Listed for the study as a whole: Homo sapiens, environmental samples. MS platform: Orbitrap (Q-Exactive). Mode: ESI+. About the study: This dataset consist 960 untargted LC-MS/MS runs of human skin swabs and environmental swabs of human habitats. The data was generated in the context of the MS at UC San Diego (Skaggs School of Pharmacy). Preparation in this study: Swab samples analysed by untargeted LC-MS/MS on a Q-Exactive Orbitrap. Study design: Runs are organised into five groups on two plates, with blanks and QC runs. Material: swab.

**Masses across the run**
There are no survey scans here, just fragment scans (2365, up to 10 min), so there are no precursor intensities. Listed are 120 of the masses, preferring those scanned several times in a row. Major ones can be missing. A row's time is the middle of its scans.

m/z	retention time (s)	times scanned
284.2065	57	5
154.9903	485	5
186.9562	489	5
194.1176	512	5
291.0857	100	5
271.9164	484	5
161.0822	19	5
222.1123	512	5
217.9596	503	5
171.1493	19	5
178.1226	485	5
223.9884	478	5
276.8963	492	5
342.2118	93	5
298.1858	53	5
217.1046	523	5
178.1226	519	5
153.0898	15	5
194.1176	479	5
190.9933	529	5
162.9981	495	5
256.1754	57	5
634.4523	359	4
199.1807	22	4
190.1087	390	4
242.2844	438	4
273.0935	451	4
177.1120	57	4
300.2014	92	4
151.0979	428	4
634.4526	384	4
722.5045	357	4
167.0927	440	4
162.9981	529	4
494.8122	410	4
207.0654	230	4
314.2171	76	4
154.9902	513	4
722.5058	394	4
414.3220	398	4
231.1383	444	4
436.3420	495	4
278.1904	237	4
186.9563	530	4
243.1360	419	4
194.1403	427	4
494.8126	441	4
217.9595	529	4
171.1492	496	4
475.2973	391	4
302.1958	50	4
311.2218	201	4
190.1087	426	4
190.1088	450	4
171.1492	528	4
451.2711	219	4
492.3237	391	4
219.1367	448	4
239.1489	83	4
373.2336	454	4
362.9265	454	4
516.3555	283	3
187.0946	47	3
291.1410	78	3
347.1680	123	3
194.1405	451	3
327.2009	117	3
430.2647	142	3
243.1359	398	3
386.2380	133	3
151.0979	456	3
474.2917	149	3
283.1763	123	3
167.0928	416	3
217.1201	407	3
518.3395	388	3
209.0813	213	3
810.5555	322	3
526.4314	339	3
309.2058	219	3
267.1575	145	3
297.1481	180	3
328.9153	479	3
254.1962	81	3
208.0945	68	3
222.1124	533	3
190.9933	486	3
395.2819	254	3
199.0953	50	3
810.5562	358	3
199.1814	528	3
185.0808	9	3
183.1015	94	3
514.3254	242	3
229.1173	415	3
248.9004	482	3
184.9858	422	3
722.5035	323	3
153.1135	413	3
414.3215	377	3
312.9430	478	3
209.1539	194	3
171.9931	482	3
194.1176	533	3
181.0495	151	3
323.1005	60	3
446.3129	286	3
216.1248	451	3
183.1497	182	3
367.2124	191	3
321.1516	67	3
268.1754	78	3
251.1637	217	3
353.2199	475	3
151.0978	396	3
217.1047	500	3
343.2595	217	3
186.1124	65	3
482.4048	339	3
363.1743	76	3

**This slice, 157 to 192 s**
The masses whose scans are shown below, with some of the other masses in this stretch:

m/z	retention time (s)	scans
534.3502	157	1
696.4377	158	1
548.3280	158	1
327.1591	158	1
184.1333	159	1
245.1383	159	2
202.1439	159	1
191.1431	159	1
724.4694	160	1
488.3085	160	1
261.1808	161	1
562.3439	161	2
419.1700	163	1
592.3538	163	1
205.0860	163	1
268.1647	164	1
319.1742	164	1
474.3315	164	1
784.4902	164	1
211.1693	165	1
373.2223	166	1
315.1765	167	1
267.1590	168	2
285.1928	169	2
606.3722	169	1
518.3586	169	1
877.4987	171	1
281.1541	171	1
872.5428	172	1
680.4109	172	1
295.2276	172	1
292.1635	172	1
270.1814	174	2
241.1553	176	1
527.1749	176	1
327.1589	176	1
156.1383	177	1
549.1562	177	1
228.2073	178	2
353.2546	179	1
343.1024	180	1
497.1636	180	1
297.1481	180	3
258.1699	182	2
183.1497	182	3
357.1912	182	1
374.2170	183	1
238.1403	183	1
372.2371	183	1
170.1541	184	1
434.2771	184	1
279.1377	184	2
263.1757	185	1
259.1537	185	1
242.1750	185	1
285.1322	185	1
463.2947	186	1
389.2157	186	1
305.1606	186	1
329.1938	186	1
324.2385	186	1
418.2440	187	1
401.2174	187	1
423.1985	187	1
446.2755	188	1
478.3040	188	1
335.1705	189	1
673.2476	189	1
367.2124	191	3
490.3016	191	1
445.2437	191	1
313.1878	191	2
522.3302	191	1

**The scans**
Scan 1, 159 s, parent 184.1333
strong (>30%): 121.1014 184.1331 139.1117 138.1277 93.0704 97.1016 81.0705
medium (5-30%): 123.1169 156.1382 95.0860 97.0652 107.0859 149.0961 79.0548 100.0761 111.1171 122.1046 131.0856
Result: The ion is C10H18NO2+. Estimated probability 1.00.
Peak assignments:
79.0548: C6H7+
81.0705: C6H9+
93.0704: C7H9+ (C3H9NO2 lost)
95.0860: C7H11+ (C3H7NO2 lost)
97.0652: C6H9O+ (C4H9NO lost)
97.1016: C7H13+ (C3H5NO2 lost)
100.0761: C5H10NO+ (C5H8O lost)
107.0859: C8H11+ (C2H7NO2 lost)
111.1171: C8H15+ (C2H3NO2 lost)
121.1014: C9H13+ (CH5NO2 lost)
123.1169: C9H15+ (CH3NO2 lost)
131.0856: C10H11+ (2 H2O + NH3 lost)
138.1277: C9H16N+ (CH2O2 lost)
139.1117: C9H15O+ (CH3NO lost)
149.0961: C10H13O+ (H2O + NH3 lost)
156.1382: C9H18NO+ (CO lost)
184.1331: C10H18NO2+ precursor

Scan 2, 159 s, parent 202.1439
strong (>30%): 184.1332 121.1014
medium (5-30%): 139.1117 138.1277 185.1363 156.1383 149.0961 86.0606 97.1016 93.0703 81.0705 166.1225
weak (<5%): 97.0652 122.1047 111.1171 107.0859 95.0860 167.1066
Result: Tentatively 10-amino-10-oxodecanoic acid, NC(=O)CCCCCCCCC(=O)O (C10H19NO3, [M+H]+). Estimated probability 0.62.
Peak assignments:
81.0705: C6H9+
86.0606: C4H8NO+
93.0703: C7H9+
97.0652: C6H9O+
97.1016: C7H13+
121.1014: C9H13+
138.1277: C9H16N+ (CH2O2 + H2O lost)
139.1117: C9H15O+ (CH5NO2 lost)
149.0961: C10H13O+ (2 H2O + NH3 lost)
156.1383: C9H18NO+ (CH2O2 lost)
166.1225: C10H16NO+ (2 H2O lost)
184.1332: C10H18NO2+ (H2O lost)
Possible structures for C10H19NO3 [M+H]+ (probability):
0.62 10-amino-10-oxodecanoic acid, NC(=O)CCCCCCCCC(=O)O
0.08 8-amino-3,6-dimethyl-8-oxooctanoic acid, CC(CCC(C)CC(=O)O)CC(N)=O
0.30 something else

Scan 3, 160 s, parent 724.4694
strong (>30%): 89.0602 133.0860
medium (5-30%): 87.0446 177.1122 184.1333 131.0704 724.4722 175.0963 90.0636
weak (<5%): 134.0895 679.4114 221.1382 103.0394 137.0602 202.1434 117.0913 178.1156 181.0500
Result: Best ion formula, uncertain: C32H70NO16+. Estimated probability 0.59.
Peak assignments:
87.0446: C4H7O2+
89.0602: C4H9O2+
131.0704: C6H11O3+
175.0963: C8H15O4+
177.1122: C8H17O4+
184.1333: C10H18NO2+
679.4114: C30H63O16+ (C2H7N lost)
724.4722: C32H70NO16+ precursor
Possible structures for C32H66O16 [M+NH4]+ (probability):
0.11 OCCOCCOCCOCCOCCOCCOCCOCCCCOCCOCCOCCOCCOCCOCCOCCO (in silico)
0.04 CCOCCOCCOCCOCCOCCOCCOCCOCCOCCOCCOCCOCCOCCOCCOCCO
0.85 something else

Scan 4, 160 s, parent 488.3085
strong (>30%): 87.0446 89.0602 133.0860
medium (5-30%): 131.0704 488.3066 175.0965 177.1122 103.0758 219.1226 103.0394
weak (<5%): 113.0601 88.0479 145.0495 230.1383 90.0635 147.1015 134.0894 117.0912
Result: Ion C21H46NO11+, likely [M+NH4]+ of C21H42O11; structure open. Estimated probability 0.96.
Peak assignments:
87.0446: C4H7O2+
89.0602: C4H9O2+
103.0394: C4H7O3+
103.0758: C5H11O2+
113.0601: C6H9O2+
131.0704: C6H11O3+
145.0495: C6H9O4+
175.0965: C8H15O4+
177.1122: C8H17O4+
219.1226: C10H19O5+
230.1383: C11H20NO4+
488.3066: C21H46NO11+ precursor
Possible structures (probability):
0.12 OCCOCCOCCOCCOCCOCCOCCOCCOCCOCC1CO1 as [M+NH4]+
0.09 COCCOCCOCCOCCOCCOCCOCCOCCOCCC(=O)OC as [M+NH4]+
0.05 NCOCCOCCOCCOCCOCCOCCOCCOCCOCCOCCO as [M+H]+
0.74 something else

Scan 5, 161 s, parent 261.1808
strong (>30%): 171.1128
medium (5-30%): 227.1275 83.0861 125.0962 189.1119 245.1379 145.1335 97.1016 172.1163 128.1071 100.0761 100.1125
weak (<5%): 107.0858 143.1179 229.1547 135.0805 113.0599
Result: Ion C12H25N2O4+, likely [M+H]+ of C12H24N2O4; structure open. Estimated probability 0.70.
Peak assignments:
83.0861: C6H11+
97.1016: C7H13+
100.0761: C5H10NO+
100.1125: C6H14N+
125.0962: C8H13O+
128.1071: C7H14NO+
145.1335: C7H17N2O+
171.1128: C8H15N2O2+ (C4H10O2 lost)
189.1119: C9H17O4+ (C3H8N2 lost)

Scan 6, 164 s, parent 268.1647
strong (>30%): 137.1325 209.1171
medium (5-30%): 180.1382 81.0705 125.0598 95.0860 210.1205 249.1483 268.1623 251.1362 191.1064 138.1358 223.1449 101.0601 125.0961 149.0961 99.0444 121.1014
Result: Precursor ion composition C13H22N3O3+; no structure assigned.
Peak assignments:
81.0705: C6H9+
95.0860: C7H11+
99.0444: C5H7O2+
101.0601: C5H9O2+
121.1014: C9H13+
125.0598: C7H9O2+
125.0961: C8H13O+
137.1325: C10H17+
149.0961: C10H13O+
180.1382: C11H18NO+ (C2H4N2O2 lost)
191.1064: C12H15O2+ (CH7N3O lost)
209.1171: C12H17O3+ (CH5N3 lost)
223.1449: C12H19N2O2+ (CH3NO lost)
249.1483: C13H19N3O2+•

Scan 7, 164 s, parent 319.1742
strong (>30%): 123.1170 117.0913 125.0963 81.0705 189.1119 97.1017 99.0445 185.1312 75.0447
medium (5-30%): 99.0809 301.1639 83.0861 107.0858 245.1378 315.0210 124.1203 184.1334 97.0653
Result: Mass differences fit H2O to 301.1639. Fragments with one fitting formula: 125.0963 C8H13O+, 123.1170 C9H15+, 117.0913 C6H13O2+, 107.0858 C8H11+, 99.0809 C6H11O+, 99.0445 C5H7O2+, 97.1017 C7H13+, 97.0653 C6H9O+, 83.0861 C6H11+, 81.0705 C6H9+, 75.0447 C3H7O2+.

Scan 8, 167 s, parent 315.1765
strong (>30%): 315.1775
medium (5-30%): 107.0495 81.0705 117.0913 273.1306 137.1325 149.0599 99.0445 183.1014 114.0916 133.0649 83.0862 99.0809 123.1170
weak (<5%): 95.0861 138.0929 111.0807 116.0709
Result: Mass differences fit C3H6 to 273.1306. Fragments with one fitting formula: 137.1325 C10H17+, 123.1170 C9H15+, 117.0913 C6H13O2+, 114.0916 C6H12NO+, 111.0807 C7H11O+, 107.0495 C7H7O+, 99.0809 C6H11O+, 99.0445 C5H7O2+, 95.0861 C7H11+, 83.0862 C6H11+, 81.0705 C6H9+.

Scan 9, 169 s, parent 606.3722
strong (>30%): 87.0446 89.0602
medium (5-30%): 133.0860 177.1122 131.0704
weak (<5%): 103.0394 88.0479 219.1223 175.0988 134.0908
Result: Ion C26H56NO14+, likely [M+NH4]+ of C26H52O14; structure open. Estimated probability 0.99.
Peak assignments:
87.0446: C4H7O2+
89.0602: C4H9O2+
103.0394: C4H7O3+
131.0704: C6H11O3+
177.1122: C8H17O4+
Possible structures for C26H52O14 [M+NH4]+ (probability):
0.23 CC(=O)OCCOCCOCCOCCOCCOCCOCCOCCOCCOCCOCCOCCO (in silico)
0.77 something else

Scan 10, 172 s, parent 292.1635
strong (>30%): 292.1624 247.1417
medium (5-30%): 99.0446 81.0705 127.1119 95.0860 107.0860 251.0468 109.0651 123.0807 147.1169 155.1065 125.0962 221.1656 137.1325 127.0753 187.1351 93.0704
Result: Mass differences fit CH3NO to 247.1417. Fragments with one fitting formula: 137.1325 C10H17+, 127.1119 C8H15O+, 127.0753 C7H11O2+, 125.0962 C8H13O+, 123.0807 C8H11O+, 109.0651 C7H9O+, 107.0860 C8H11+, 99.0446 C5H7O2+, 95.0860 C7H11+, 93.0704 C7H9+, 81.0705 C6H9+.

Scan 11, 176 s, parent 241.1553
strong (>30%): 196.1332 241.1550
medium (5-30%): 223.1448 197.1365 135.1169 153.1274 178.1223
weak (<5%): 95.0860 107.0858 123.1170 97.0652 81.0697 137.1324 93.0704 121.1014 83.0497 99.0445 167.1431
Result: Best ion formula, uncertain: C12H21N2O3+. Estimated probability 0.63.
Peak assignments:
95.0860: C7H11+
135.1169: C10H15+
153.1274: C10H17O+ (C2H4N2O2 lost)
178.1223: C11H16NO+ (CH5NO2 lost)
196.1332: C11H18NO2+ (CH3NO lost)
223.1448: C12H19N2O2+ (H2O lost)
241.1550: C12H21N2O3+ precursor

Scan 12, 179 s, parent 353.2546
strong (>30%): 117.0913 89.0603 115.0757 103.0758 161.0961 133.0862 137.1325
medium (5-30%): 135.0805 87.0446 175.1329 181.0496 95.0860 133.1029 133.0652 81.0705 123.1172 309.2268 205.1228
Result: Ion C17H37O7+, likely [M+H]+ of C17H36O7; structure open. A better scan would help confirm this. Estimated probability 0.74.
Peak assignments:
81.0705: C6H9+
87.0446: C4H7O2+
89.0603: C4H9O2+
95.0860: C7H11+
103.0758: C5H11O2+
115.0757: C6H11O2+
117.0913: C6H13O2+
123.1172: C9H15+
133.0652: C9H9O+
135.0805: C9H11O+
137.1325: C10H17+
161.0961: C11H13O+
175.1329: C9H19O3+
309.2268: C15H33O6+ (C2H4O lost)

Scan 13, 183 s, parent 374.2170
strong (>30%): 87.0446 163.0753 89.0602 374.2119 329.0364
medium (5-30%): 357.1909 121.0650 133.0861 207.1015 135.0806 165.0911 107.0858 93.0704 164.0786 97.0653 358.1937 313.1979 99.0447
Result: Ion C18H32NO7+, likely [M+NH4]+ of C18H28O7; structure open. Estimated probability 0.91.
Peak assignments:
87.0446: C4H7O2+
89.0602: C4H9O2+
93.0704: C7H9+
97.0653: C6H9O+
99.0447: C5H7O2+
107.0858: C8H11+
121.0650: C8H9O+
135.0806: C9H11O+
163.0753: C10H11O2+
165.0911: C10H13O2+
357.1909: C18H29O7+ (NH3 lost)
Possible structures for C18H28O7 [M+NH4]+ (probability):
0.09 CC(=O)c1ccc(OCCOCCOCCOCCOCCO)cc1 (in silico)
0.04 c1ccc2c(c1)OCCOCCOCCOCCOCCOCCO2
0.87 something else

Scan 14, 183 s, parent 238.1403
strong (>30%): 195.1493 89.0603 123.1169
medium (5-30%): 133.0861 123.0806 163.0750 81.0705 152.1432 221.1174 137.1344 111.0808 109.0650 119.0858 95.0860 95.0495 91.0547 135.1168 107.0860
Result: Fragments with one fitting formula: 152.1432 C10H18N+, 123.1169 C9H15+, 111.0808 C7H11O+, 95.0860 C7H11+, 89.0603 C4H9O2+, 81.0705 C6H9+. Often a marker: 89.0603 (polyethylene glycol unit); isomers are possible.

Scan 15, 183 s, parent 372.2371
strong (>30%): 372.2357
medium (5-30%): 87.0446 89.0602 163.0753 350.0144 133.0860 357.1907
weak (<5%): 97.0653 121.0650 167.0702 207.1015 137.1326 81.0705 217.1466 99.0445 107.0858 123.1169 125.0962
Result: Fragments with one fitting formula: 137.1326 C10H17+, 125.0962 C8H13O+, 123.1169 C9H15+, 121.0650 C8H9O+, 107.0858 C8H11+, 99.0445 C5H7O2+, 97.0653 C6H9O+, 89.0602 C4H9O2+, 87.0446 C4H7O2+, 81.0705 C6H9+. Often a marker: 89.0602 (polyethylene glycol unit); isomers are possible. Tentative formulas, best first: C19H34NO6+ 0.20.

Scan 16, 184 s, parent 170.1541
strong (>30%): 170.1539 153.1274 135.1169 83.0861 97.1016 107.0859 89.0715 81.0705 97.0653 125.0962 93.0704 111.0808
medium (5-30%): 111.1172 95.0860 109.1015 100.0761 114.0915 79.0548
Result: The ion is C10H20NO+. Estimated probability 1.00.
Peak assignments:
79.0548: C6H7+
81.0705: C6H9+ (C4H11NO lost)
83.0861: C6H11+ (C4H9NO lost)
93.0704: C7H9+
95.0860: C7H11+ (C3H9NO lost)
97.0653: C6H9O+ (C4H11N lost)
97.1016: C7H13+ (C3H7NO lost)
100.0761: C5H10NO+ (C5H10 lost)
107.0859: C8H11+
109.1015: C8H13+ (C2H7NO lost)
111.0808: C7H11O+ (C3H9N lost)
111.1172: C8H15+ (C2H5NO lost)
114.0915: C6H12NO+ (C4H8 lost)
125.0962: C8H13O+ (C2H7N lost)
135.1169: C10H15+ (H2O + NH3 lost)
153.1274: C10H17O+ (NH3 lost)
170.1539: C10H20NO+ precursor

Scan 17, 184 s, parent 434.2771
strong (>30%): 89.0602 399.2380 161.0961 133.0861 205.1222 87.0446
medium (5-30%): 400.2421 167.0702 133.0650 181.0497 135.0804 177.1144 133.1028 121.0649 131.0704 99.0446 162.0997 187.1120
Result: Fragments with one fitting formula: 135.0804 C9H11O+, 131.0704 C6H11O3+, 121.0649 C8H9O+, 99.0446 C5H7O2+, 89.0602 C4H9O2+, 87.0446 C4H7O2+. Often a marker: 89.0602 (polyethylene glycol unit); isomers are possible.

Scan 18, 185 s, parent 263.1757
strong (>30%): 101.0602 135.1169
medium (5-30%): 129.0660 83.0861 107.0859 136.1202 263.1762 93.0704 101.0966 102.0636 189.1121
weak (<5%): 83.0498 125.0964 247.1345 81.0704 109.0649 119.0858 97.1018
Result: Fragments with one fitting formula: 135.1169 C10H15+, 129.0660 C5H9N2O2+, 107.0859 C8H11+, 101.0966 C6H13O+, 101.0602 C5H9O2+, 93.0704 C7H9+, 83.0861 C6H11+. Tentative formulas, best first: C15H23N2O2+ 0.43.

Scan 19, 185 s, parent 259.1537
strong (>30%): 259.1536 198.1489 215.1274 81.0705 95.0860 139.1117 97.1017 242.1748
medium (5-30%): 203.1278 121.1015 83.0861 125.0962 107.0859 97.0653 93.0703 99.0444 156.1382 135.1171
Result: Best ion formula, uncertain: C13H23O5+. A better scan would help confirm this. Estimated probability 0.86.
Peak assignments:
81.0705: C6H9+
83.0861: C6H11+
93.0703: C7H9+
95.0860: C7H11+
97.0653: C6H9O+
97.1017: C7H13+
99.0444: C5H7O2+
107.0859: C8H11+
121.1015: C9H13+
125.0962: C8H13O+
135.1171: C10H15+
139.1117: C9H15O+
203.1278: C10H19O4+ (C3H4O lost)
215.1274: C11H19O4+ (C2H4O lost)
259.1536: C13H23O5+ precursor
Possible structures for C13H22O5 [M+H]+ (probability):
0.20 10-(oxiran-2-ylmethoxy)-10-oxodecanoic acid, O=C(O)CCCCCCCCC(=O)OCC1CO1
0.80 something else

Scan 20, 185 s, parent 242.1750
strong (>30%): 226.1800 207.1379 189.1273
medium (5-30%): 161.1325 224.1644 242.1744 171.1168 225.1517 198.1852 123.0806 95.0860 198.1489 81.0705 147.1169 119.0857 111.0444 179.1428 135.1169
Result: The ion is C13H24NO3+. Estimated probability 0.99.
Peak assignments:
81.0705: C6H9+
95.0860: C7H11+
111.0444: C6H7O2+
119.0857: C9H11+
123.0806: C8H11O+
135.1169: C10H15+
147.1169: C11H15+
161.1325: C12H17+
171.1168: C13H15+
179.1428: C12H19O+ (CH5NO2 lost)
189.1273: C13H17O+ (2 H2O + NH3 lost)
198.1489: C11H20NO2+ (C2H4O lost)
198.1852: C12H24NO+ (CO2 lost)
207.1379: C13H19O2+ (H2O + NH3 lost)
224.1644: C13H22NO2+ (H2O lost)
242.1744: C13H24NO3+ precursor

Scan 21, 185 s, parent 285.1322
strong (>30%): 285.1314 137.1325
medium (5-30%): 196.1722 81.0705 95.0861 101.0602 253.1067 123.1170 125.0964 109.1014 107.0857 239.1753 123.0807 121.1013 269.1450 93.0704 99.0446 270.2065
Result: Best ion formula, uncertain: C12H22NaO6+. This ion alone may not settle the call. Estimated probability 0.64.
Peak assignments:
81.0705: C6H9+
93.0704: C7H9+
95.0861: C7H11+
99.0446: C5H7O2+
101.0602: C5H9O2+
107.0857: C8H11+
109.1014: C8H13+
121.1013: C9H13+
123.0807: C8H11O+
123.1170: C9H15+
125.0964: C8H13O+
137.1325: C10H17+
285.1314: C12H22NaO6+ precursor

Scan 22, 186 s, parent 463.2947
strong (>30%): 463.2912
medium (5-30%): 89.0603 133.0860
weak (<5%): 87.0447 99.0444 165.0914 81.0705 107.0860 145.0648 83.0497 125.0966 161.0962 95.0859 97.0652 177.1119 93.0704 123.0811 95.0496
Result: Fragments with one fitting formula: 125.0966 C8H13O+, 123.0811 C8H11O+, 107.0860 C8H11+, 99.0444 C5H7O2+, 97.0652 C6H9O+, 95.0859 C7H11+, 95.0496 C6H7O+, 93.0704 C7H9+, 89.0603 C4H9O2+, 87.0447 C4H7O2+, 83.0497 C5H7O+, 81.0705 C6H9+. Often a marker: 89.0603 (polyethylene glycol unit); isomers are possible.

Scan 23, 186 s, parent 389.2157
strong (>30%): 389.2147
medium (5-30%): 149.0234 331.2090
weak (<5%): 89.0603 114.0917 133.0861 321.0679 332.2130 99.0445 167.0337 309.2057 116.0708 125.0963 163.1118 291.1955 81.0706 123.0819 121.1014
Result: Fragments with one fitting formula: 163.1118 C11H15O+, 125.0963 C8H13O+, 121.1014 C9H13+, 116.0708 C5H10NO2+, 114.0917 C6H12NO+, 99.0445 C5H7O2+, 89.0603 C4H9O2+, 81.0706 C6H9+. Often a marker: 89.0603 (polyethylene glycol unit); isomers are possible.

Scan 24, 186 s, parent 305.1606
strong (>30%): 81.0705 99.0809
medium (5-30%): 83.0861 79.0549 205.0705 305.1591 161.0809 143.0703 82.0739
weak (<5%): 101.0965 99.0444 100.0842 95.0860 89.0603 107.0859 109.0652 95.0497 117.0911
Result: Fragments with one fitting formula: 143.0703 C7H11O3+, 99.0809 C6H11O+, 83.0861 C6H11+, 81.0705 C6H9+, 79.0549 C6H7+. Tentative formulas, best first: C14H25O7+ 0.37; C15H21N4O3+ 0.12.

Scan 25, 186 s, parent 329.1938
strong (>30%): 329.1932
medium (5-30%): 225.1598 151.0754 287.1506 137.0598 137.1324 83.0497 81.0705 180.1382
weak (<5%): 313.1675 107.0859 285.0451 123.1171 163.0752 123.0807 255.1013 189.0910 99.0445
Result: Fragments with one fitting formula: 137.1324 C10H17+, 123.1171 C9H15+, 123.0807 C8H11O+, 107.0859 C8H11+, 99.0445 C5H7O2+, 83.0497 C5H7O+, 81.0705 C6H9+.

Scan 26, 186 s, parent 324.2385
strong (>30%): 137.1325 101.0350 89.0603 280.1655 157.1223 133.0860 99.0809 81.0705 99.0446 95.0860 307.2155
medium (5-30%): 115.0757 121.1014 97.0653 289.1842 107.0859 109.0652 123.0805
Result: Fragments with one fitting formula: 123.0805 C8H11O+, 121.1014 C9H13+, 115.0757 C6H11O2+, 109.0652 C7H9O+, 107.0859 C8H11+, 101.0350 C3H5N2O2+, 99.0809 C6H11O+, 99.0446 C5H7O2+, 97.0653 C6H9O+, 95.0860 C7H11+, 89.0603 C4H9O2+, 81.0705 C6H9+. Often a marker: 89.0603 (polyethylene glycol unit); isomers are possible.

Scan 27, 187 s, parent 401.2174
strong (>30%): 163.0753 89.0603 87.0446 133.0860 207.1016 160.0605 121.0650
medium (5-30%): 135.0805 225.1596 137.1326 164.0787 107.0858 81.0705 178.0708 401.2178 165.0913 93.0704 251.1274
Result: Ion C20H33O8+, likely [M+H]+ of C20H32O8; structure open. Estimated probability 0.83.
Peak assignments:
81.0705: C6H9+
87.0446: C4H7O2+
89.0603: C4H9O2+
93.0704: C7H9+
107.0858: C8H11+
121.0650: C8H9O+
135.0805: C9H11O+
137.1326: C10H17+
163.0753: C10H11O2+
165.0913: C10H13O2+
207.1016: C12H15O3+
251.1274: C14H19O4+
401.2178: C20H33O8+ precursor

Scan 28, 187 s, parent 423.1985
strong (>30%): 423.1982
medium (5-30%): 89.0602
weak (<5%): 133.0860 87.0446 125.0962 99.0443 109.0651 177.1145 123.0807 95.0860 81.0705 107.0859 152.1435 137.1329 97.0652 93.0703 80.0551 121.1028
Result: Comes out with scan 27, and together they fit one molecule, C20H32O8, as [M+H]+ there and [M+Na]+ here. The ion is then C20H32NaO8+.
Peak assignments:
81.0705: C6H9+
87.0446: C4H7O2+
89.0602: C4H9O2+
93.0703: C7H9+
95.0860: C7H11+
97.0652: C6H9O+
99.0443: C5H7O2+
107.0859: C8H11+
109.0651: C7H9O+
123.0807: C8H11O+
125.0962: C8H13O+
137.1329: C10H17+
423.1982: C20H32NaO8+ precursor

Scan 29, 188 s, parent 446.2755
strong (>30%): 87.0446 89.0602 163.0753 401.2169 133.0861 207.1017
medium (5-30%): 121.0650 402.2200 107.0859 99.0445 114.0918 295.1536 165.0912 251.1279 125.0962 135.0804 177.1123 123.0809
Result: Best ion formula, uncertain: C22H40NO8+. Estimated probability 0.65.
Peak assignments:
87.0446: C4H7O2+
89.0602: C4H9O2+
99.0445: C5H7O2+
107.0859: C8H11+
121.0650: C8H9O+
123.0809: C8H11O+
125.0962: C8H13O+
135.0804: C9H11O+
163.0753: C10H11O2+
165.0912: C10H13O2+
177.1123: C8H17O4+
207.1017: C12H15O3+
401.2169: C20H33O8+ (C2H7N lost)

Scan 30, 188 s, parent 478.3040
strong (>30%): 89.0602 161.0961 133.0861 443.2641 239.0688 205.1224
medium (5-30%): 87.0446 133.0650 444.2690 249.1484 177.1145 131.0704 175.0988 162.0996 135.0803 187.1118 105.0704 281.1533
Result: Fragments with one fitting formula: 131.0704 C6H11O3+, 105.0704 C8H9+, 89.0602 C4H9O2+, 87.0446 C4H7O2+. Often a marker: 89.0602 (polyethylene glycol unit); isomers are possible.

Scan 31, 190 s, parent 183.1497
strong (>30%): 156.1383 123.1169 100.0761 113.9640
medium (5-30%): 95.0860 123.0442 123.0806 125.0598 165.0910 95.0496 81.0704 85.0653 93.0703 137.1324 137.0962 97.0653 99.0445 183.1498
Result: Ion C10H19N2O+, likely [M+H]+ of C10H18N2O; structure open. A better scan would help confirm this. Estimated probability 0.75.
Peak assignments:
81.0704: C6H9+
85.0653: C5H9O+ (C5H10N2 lost)
93.0703: C7H9+ (C3H10N2O lost)
95.0496: C6H7O+ (C4H12N2 lost)
95.0860: C7H11+ (C3H8N2O lost)
97.0653: C6H9O+ (C4H10N2 lost)
100.0761: C5H10NO+ (C5H9N lost)
123.0806: C8H11O+ (C2H8N2 lost)
123.1169: C9H15+ (CH4N2O lost)
137.0962: C9H13O+ (CH6N2 lost)
156.1383: C9H18NO+ (HCN lost)
183.1498: C10H19N2O+ precursor

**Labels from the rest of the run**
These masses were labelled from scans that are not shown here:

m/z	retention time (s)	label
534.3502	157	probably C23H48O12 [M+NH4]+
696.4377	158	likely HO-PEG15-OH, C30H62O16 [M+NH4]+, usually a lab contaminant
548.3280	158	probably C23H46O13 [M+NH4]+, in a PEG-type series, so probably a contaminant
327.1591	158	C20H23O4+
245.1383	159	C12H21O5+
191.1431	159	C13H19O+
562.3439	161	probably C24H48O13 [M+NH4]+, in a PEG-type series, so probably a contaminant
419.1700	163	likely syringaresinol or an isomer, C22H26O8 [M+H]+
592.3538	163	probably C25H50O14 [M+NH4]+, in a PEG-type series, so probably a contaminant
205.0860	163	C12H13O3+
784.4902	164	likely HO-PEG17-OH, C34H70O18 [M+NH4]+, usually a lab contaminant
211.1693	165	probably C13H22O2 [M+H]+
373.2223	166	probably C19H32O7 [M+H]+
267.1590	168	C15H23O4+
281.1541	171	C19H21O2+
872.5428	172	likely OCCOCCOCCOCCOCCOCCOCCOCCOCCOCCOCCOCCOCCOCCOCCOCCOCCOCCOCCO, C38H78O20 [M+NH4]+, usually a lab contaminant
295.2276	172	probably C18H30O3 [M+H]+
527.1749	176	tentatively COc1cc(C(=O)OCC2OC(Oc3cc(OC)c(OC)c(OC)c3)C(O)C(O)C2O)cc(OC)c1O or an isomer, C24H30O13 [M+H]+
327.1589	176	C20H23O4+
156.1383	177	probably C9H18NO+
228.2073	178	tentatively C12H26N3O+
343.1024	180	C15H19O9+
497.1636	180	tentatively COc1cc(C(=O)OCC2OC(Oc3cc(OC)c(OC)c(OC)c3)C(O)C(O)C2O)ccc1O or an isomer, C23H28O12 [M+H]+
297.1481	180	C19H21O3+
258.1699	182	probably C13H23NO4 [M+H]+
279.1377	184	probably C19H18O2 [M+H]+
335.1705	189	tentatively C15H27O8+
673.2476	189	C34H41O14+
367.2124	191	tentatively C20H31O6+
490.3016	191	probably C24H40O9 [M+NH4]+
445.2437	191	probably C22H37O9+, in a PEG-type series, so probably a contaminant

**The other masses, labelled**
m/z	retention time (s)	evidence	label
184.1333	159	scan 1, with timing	probably [M+H-H2O]+ of the molecule that gives 202.1439 (tentatively 10-amino-10-oxodecanoic acid)
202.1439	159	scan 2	tentatively 10-amino-10-oxodecanoic acid, C10H19NO3 [M+H]+
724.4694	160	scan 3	tentatively C32H70NO16+, in a PEG-type series, so probably a contaminant
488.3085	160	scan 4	probably C21H42O11 [M+NH4]+, in a PEG-type series, so probably a contaminant
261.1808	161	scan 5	probably C12H24N2O4 [M+H]+
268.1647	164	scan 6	C13H22N3O3+
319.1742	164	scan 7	unknown
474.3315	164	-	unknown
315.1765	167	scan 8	unknown
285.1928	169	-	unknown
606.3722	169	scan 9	probably C26H52O14 [M+NH4]+, in a PEG-type series, so probably a contaminant
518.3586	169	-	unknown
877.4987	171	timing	probably [M+Na]+ of the molecule that gives 872.5428 (C38H78O20), usually a lab contaminant
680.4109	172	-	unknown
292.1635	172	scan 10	unknown
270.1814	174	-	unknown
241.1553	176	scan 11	tentatively C12H21N2O3+
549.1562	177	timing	probably [M+Na]+ of the molecule that gives 527.1749 (C24H30O13)
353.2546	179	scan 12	probably C17H36O7 [M+H]+
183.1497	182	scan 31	probably C10H18N2O [M+H]+
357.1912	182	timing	probably [M+H]+ of the molecule that gives 374.2170 (C18H28O7), in a PEG-type series, so probably a contaminant
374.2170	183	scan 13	probably C18H28O7 [M+NH4]+, in a PEG-type series, so probably a contaminant
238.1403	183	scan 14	unknown
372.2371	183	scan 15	unknown
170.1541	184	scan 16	C10H20NO+
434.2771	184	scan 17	unknown
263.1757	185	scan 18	unknown
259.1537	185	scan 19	tentatively C13H23O5+
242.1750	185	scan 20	C13H24NO3+
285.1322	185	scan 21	tentatively C12H22NaO6+
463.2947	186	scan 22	unknown
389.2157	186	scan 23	unknown
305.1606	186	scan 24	unknown
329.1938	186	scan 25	unknown
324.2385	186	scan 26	unknown
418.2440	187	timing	probably [M+NH4]+ of the molecule that gives 401.2174 (C20H32O8), in a PEG-type series, so probably a contaminant
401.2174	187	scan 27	probably C20H32O8 [M+H]+, in a PEG-type series, so probably a contaminant
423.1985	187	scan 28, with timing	probably [M+Na]+ of the molecule that gives 401.2174 (C20H32O8), in a PEG-type series, so probably a contaminant
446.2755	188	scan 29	tentatively C22H40NO8+
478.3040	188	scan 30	unknown
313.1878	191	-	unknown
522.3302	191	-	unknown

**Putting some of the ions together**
- At 159 s, 2 masses probably come from one molecule, tentatively 10-amino-10-oxodecanoic acid (C10H19NO3): 202.1439 [M+H]+ and 184.1333 [M+H-H2O]+.
- At 172 s, 2 masses probably come from one molecule, likely OCCOCCOCCOCCOCCOCCOCCOCCOCCOCCOCCOCCOCCOCCOCCOCCOCCOCCOCCO (C38H78O20), usually a lab contaminant: 872.5428 [M+NH4]+ and 877.4987 [M+Na]+.
- At 176 s, 2 masses probably come from one molecule, tentatively COc1cc(C(=O)OCC2OC(Oc3cc(OC)c(OC)c(OC)c3)C(O)C(O)C2O)cc(OC)c1O or an isomer (C24H30O13): 527.1749 [M+H]+ and 549.1562 [M+Na]+.
- At 183 s, 2 masses probably come from one molecule, C18H28O7, in a PEG-type series, so probably a contaminant: 374.2170 [M+NH4]+ and 357.1912 [M+H]+.
- At 187 s, 3 masses probably come from one molecule, C20H32O8, in a PEG-type series, so probably a contaminant: 401.2174 [M+H]+, 423.1985 [M+Na]+ and 418.2440 [M+NH4]+.